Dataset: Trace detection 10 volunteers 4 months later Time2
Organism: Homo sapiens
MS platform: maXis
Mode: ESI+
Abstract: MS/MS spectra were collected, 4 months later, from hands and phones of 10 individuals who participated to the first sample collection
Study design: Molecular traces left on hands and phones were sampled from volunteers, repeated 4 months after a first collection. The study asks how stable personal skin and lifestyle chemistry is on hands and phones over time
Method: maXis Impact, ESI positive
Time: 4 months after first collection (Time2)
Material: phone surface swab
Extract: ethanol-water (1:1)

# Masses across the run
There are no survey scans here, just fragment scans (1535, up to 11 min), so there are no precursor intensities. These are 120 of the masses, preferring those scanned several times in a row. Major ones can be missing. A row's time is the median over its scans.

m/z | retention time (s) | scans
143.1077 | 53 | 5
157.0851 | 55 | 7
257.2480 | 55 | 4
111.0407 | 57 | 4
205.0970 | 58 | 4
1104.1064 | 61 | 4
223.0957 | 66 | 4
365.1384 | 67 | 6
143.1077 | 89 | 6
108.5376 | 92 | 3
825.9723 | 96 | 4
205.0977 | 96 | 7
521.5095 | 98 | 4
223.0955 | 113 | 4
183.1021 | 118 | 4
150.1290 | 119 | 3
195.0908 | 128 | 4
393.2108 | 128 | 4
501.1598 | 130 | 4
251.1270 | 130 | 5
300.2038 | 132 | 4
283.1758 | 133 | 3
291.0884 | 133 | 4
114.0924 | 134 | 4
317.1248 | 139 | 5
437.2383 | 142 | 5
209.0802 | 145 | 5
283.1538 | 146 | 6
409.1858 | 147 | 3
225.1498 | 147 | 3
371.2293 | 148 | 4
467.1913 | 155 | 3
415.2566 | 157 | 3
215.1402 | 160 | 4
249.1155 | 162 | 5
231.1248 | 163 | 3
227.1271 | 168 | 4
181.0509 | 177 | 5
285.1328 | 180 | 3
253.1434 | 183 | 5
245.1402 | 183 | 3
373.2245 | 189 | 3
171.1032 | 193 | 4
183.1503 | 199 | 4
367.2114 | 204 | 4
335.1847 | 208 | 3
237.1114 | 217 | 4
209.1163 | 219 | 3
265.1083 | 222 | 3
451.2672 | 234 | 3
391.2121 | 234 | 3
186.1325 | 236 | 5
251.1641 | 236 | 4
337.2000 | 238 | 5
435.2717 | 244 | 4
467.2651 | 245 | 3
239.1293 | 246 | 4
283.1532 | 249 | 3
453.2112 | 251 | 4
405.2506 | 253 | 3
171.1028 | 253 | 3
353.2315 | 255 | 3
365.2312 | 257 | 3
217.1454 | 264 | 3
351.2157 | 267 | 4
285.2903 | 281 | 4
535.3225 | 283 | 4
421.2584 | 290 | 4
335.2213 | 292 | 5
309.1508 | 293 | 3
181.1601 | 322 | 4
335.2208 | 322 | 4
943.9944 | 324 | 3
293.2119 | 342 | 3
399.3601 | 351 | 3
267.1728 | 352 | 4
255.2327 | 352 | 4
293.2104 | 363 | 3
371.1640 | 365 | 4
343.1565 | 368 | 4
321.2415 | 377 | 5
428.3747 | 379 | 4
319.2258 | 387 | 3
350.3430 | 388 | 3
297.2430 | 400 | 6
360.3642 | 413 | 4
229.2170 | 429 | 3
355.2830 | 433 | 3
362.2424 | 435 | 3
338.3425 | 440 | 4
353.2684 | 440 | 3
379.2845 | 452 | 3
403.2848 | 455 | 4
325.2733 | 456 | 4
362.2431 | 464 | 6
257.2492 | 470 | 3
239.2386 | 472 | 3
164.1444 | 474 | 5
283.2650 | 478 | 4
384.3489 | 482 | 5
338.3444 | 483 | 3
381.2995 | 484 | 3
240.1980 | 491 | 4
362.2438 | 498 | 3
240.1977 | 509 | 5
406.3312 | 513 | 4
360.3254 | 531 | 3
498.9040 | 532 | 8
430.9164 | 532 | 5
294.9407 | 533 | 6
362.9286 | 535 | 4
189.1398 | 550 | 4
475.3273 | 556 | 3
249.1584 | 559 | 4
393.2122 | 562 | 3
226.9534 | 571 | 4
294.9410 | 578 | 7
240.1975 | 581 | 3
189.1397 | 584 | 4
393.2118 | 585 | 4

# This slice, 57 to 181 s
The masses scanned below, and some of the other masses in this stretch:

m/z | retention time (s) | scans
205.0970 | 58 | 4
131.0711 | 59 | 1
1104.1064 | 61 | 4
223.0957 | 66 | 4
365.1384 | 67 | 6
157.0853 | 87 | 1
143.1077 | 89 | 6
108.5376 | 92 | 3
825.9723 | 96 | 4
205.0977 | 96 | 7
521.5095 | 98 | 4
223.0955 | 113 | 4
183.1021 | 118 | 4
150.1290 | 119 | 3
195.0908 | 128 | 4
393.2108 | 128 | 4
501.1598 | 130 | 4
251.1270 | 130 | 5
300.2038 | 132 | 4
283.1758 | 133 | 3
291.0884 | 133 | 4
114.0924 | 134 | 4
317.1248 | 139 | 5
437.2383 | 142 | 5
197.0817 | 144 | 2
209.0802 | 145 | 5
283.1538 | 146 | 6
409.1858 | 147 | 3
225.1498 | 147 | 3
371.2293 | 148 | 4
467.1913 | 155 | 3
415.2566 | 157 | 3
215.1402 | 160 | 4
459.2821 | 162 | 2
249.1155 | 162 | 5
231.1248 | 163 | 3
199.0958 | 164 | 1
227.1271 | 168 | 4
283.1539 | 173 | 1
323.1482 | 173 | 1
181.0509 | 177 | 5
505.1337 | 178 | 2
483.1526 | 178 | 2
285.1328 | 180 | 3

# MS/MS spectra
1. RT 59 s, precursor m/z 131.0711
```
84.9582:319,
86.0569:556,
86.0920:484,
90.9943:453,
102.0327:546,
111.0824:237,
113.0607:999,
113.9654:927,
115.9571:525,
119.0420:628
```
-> Ion formula probably C6H11O3+. Much of the strong signal is not assigned to this ion.

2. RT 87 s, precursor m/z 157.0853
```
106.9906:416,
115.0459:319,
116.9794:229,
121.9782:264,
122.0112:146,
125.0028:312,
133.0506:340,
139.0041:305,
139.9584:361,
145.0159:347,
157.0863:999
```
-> Ion formula probably C8H13O3+. This scan alone may not settle the call. Much of the strong signal is not assigned to this ion.

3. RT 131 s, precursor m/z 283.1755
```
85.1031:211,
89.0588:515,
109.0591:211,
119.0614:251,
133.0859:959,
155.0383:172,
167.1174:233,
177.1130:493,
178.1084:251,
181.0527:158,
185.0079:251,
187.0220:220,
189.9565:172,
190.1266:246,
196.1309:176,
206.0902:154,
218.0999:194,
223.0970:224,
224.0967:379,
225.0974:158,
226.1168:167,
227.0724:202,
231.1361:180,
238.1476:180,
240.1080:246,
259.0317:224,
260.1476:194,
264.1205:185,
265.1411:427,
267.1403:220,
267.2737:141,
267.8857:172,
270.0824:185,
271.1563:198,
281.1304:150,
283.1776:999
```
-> Ion formula probably C12H27O7+. This scan alone may not settle the call. Much of the strong signal is not assigned to this ion.

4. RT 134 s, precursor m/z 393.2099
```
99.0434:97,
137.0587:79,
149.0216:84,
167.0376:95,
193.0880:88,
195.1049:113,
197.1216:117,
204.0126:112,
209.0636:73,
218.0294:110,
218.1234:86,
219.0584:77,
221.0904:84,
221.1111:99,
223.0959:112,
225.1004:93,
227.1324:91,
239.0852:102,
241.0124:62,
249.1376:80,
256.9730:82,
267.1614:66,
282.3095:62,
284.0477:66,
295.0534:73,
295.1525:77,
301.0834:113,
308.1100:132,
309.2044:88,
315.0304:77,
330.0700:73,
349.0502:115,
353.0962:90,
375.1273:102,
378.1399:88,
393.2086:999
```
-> Ion formula probably C16H34NaO9+. Another ion of the same compound would help confirm this.

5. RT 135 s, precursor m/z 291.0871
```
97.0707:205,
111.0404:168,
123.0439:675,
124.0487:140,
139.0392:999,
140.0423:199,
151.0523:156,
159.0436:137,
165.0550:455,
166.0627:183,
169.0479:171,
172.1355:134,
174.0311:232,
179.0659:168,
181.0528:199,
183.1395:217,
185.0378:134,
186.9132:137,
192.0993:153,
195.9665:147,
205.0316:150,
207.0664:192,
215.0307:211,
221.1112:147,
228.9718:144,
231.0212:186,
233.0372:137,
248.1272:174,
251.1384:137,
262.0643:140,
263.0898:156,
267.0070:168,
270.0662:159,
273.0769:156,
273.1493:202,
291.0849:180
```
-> Ion formula C15H15O6+; adduct and structure open. Much of the strong signal is not assigned to this ion.

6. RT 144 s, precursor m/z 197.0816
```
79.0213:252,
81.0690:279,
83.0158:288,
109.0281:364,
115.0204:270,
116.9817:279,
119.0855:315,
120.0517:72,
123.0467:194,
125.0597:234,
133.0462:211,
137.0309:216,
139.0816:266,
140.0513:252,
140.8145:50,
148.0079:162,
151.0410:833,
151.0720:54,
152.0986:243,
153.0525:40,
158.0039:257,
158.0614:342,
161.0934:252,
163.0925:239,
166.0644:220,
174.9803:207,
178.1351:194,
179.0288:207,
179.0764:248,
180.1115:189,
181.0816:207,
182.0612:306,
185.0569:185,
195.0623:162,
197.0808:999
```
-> Ion formula probably C10H13O4+. This scan alone may not settle the call. Much of the strong signal is not assigned to this ion.

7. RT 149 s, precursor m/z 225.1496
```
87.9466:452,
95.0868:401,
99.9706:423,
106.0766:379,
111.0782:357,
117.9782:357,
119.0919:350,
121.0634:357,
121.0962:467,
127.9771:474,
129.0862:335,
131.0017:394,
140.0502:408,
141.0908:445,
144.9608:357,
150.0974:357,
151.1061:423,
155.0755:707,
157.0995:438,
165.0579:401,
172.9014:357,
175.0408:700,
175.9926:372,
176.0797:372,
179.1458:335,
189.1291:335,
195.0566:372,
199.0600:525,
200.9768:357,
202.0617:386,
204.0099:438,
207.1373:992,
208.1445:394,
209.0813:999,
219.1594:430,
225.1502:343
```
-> Ion formula probably C13H21O3+. This scan alone may not settle the call. Much of the strong signal is not assigned to this ion.

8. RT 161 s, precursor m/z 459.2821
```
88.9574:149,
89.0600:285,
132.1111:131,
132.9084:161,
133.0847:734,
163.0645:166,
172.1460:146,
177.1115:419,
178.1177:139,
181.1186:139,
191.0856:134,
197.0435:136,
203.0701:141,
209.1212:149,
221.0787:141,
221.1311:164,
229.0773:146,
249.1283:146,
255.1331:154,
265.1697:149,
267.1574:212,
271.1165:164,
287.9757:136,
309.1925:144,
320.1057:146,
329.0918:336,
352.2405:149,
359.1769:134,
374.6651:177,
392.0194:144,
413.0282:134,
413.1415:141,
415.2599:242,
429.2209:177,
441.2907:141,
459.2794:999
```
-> Ion formula probably C20H43O11+. This scan alone may not settle the call.

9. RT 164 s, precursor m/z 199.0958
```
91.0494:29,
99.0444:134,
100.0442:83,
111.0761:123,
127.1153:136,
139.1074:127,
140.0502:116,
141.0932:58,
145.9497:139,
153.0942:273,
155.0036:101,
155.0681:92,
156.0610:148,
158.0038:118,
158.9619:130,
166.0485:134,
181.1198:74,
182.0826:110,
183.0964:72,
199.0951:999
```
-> Ion formula probably C10H15O4+. Another ion of the same compound would help confirm this.

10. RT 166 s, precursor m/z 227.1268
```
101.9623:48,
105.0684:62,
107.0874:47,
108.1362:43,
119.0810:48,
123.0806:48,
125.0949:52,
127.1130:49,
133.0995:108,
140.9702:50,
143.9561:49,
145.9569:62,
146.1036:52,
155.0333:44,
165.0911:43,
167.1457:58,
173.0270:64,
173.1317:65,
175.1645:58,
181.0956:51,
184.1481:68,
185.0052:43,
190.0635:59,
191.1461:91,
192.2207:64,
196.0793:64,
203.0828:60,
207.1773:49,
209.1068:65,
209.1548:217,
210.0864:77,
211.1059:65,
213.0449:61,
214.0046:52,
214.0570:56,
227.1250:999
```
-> Ion formula probably C12H19O4+. This spectrum alone may not be enough to confirm it.

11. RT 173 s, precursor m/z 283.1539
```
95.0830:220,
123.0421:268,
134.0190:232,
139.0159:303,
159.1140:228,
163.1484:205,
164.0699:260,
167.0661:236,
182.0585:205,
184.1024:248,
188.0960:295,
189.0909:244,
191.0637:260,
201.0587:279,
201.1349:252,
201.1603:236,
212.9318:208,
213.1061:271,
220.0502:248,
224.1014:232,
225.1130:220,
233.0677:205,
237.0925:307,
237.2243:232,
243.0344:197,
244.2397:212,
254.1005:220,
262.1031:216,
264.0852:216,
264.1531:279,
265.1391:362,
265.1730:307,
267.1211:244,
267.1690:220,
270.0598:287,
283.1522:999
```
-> Ion formula probably C15H23O5+. This scan alone may not settle the call. Much of the strong signal is not assigned to this ion.

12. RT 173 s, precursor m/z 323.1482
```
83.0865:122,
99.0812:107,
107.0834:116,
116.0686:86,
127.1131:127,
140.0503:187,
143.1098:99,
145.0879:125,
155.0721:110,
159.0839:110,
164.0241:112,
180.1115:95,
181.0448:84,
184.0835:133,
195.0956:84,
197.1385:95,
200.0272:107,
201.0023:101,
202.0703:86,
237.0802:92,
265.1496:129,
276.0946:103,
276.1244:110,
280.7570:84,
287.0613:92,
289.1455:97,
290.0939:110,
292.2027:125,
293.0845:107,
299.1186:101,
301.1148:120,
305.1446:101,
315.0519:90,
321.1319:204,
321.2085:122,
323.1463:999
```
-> Ion formula probably C17H23O6+. This spectrum alone may not be enough to confirm it. Much of the strong signal is not assigned to this ion.

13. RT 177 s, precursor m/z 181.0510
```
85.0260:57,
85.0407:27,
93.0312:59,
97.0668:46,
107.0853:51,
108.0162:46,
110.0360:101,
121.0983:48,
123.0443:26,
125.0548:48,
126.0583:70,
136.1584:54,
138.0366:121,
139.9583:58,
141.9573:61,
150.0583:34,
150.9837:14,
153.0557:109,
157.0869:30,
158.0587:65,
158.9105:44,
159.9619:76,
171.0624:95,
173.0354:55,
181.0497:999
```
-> Ion formula probably C9H9O4+.

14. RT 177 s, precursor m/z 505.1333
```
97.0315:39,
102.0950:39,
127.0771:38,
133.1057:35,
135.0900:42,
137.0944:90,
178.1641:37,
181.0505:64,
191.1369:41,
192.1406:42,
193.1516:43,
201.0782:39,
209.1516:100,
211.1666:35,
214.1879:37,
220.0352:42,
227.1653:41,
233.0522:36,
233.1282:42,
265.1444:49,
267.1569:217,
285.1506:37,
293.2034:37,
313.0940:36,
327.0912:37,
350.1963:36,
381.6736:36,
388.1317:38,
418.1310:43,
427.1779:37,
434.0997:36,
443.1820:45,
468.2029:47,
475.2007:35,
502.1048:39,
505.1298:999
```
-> Ion formula probably C22H26NaO12+. Another ion of the same compound would help confirm this.

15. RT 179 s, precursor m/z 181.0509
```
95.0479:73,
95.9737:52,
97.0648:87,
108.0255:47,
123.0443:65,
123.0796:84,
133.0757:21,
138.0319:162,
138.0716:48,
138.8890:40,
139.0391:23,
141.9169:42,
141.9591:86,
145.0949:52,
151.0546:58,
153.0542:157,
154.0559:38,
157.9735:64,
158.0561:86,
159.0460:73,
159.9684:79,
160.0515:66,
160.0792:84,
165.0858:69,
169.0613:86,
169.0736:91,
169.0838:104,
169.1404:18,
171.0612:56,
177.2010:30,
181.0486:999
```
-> Ion formula probably C9H9O4+.

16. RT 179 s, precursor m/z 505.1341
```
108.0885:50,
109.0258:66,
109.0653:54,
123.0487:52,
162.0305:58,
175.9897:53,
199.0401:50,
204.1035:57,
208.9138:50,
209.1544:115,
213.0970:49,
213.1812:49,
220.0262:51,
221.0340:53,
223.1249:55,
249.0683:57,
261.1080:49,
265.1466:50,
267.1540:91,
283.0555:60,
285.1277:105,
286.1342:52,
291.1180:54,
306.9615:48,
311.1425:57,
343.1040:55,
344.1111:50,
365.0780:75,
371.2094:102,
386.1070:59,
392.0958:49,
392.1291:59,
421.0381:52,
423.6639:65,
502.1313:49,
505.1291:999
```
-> Ion formula probably C22H26NaO12+. Another ion of the same compound would help confirm this.

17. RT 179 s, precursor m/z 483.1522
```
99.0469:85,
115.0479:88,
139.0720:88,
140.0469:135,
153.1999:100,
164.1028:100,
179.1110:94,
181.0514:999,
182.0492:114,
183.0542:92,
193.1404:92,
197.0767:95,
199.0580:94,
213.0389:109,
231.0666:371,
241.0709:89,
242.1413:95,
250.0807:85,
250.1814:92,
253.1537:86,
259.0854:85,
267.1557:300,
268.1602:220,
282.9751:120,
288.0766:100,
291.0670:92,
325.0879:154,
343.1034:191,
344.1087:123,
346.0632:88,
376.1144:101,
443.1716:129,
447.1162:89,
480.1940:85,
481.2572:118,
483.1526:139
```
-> Ion formula probably C22H27O12+. This scan alone may not settle the call.
Ranked candidates for C22H26O12 [M+H]+:
- 4-Hydroxy-2-methoxyphenol 1-O-(6-O-syringoyl)glucoside, COc1cc(O)ccc1OC1OC(COC(=O)c2cc(OC)c(O)c(OC)c2)C(O)C(O)C1O 0.13
- COc1cc(OC2OC(COC(=O)c3cc(OC)c(O)c(OC)c3)C(O)C(O)C2O)ccc1O 0.07
- something else 0.80
Peak assignments:
- 181.0514 C9H9O4+
- 199.0580 C9H11O5+
- 213.0389 C9H9O6+
- 231.0666 C13H11O4+
- 241.0709 C11H13O6+
- 267.1557 C15H23O4+
- 325.0879 C15H17O8+
- 343.1034 C15H19O9+
- 483.1526 C22H27O12+ (precursor)

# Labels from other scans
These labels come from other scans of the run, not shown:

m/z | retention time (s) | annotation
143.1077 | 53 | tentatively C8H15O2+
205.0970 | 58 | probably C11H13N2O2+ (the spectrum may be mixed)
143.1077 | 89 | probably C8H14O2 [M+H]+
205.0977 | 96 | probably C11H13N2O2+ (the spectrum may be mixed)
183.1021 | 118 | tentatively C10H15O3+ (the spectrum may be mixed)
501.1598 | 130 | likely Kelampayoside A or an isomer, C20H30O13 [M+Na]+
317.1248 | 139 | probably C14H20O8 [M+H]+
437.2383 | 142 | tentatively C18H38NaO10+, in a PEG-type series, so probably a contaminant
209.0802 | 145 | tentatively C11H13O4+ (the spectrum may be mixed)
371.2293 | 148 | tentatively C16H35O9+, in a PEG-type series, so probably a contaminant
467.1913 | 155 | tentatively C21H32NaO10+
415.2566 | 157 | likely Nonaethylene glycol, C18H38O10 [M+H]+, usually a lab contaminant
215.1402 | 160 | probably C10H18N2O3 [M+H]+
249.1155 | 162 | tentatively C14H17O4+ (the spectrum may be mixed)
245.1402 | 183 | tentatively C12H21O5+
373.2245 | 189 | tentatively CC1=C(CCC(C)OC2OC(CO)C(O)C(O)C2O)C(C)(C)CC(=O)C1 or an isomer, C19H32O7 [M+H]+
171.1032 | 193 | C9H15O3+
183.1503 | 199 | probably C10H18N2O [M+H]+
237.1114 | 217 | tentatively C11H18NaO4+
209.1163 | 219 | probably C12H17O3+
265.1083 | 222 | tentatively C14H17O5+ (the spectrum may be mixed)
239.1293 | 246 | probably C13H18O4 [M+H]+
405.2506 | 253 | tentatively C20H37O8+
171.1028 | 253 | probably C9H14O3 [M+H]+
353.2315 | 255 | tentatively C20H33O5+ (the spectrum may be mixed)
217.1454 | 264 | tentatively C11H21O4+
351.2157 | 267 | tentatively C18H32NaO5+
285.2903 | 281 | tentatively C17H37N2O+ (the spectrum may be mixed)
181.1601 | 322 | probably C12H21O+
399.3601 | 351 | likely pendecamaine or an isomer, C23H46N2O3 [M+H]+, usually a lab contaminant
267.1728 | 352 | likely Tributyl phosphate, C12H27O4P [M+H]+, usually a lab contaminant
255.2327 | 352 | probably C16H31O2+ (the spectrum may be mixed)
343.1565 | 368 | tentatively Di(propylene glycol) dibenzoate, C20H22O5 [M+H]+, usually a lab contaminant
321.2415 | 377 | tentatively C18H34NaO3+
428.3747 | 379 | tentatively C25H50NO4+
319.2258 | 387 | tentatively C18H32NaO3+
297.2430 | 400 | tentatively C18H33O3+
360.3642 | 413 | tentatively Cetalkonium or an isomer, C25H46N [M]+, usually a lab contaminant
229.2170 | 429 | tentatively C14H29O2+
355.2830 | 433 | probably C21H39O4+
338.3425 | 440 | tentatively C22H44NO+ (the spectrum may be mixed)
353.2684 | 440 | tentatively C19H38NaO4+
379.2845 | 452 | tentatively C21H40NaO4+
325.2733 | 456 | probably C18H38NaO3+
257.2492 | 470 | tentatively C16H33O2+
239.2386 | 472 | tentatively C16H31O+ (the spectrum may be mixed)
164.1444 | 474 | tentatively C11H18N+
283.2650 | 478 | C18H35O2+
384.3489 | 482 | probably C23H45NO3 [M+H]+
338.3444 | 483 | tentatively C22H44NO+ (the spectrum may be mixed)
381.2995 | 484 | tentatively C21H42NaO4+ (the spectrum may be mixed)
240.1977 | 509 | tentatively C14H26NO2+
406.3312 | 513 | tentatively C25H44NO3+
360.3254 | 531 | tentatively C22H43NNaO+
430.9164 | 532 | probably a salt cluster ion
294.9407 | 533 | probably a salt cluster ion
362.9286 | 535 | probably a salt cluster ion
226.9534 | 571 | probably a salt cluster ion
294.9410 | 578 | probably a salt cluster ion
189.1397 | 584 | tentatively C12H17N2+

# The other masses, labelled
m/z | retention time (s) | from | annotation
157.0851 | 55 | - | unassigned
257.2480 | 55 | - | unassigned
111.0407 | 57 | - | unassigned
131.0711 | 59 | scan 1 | tentatively C6H11O3+ (the spectrum may be mixed)
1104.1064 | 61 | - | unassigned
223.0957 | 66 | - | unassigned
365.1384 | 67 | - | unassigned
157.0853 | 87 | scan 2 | tentatively C8H13O3+ (the spectrum may be mixed)
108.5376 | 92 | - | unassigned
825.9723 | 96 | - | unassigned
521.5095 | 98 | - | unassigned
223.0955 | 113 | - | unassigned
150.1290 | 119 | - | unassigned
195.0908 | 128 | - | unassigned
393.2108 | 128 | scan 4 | tentatively C16H34NaO9+, in a PEG-type series, so probably a contaminant
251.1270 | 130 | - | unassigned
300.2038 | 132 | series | likely an ethoxylated polymer, one of a series with steps of C2H4O
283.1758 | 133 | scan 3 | tentatively C12H27O7+ (the spectrum may be mixed), in a PEG-type series, so probably a contaminant
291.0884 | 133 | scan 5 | probably C15H15O6+ (the spectrum may be mixed)
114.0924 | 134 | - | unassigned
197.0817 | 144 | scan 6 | tentatively C10H13O4+ (the spectrum may be mixed)
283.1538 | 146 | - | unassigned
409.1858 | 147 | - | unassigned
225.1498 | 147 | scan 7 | tentatively C13H21O3+ (the spectrum may be mixed)
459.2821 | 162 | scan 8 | tentatively C20H43O11+, in a PEG-type series, so probably a contaminant
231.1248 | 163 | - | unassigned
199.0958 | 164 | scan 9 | tentatively C10H15O4+
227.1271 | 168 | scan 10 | tentatively C12H19O4+
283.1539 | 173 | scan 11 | tentatively C15H23O5+ (the spectrum may be mixed)
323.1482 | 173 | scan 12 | tentatively C17H23O6+ (the spectrum may be mixed)
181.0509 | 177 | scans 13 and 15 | tentatively C9H9O4+
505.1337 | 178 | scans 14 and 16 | tentatively C22H26NaO12+
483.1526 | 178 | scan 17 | tentatively C22H27O12+
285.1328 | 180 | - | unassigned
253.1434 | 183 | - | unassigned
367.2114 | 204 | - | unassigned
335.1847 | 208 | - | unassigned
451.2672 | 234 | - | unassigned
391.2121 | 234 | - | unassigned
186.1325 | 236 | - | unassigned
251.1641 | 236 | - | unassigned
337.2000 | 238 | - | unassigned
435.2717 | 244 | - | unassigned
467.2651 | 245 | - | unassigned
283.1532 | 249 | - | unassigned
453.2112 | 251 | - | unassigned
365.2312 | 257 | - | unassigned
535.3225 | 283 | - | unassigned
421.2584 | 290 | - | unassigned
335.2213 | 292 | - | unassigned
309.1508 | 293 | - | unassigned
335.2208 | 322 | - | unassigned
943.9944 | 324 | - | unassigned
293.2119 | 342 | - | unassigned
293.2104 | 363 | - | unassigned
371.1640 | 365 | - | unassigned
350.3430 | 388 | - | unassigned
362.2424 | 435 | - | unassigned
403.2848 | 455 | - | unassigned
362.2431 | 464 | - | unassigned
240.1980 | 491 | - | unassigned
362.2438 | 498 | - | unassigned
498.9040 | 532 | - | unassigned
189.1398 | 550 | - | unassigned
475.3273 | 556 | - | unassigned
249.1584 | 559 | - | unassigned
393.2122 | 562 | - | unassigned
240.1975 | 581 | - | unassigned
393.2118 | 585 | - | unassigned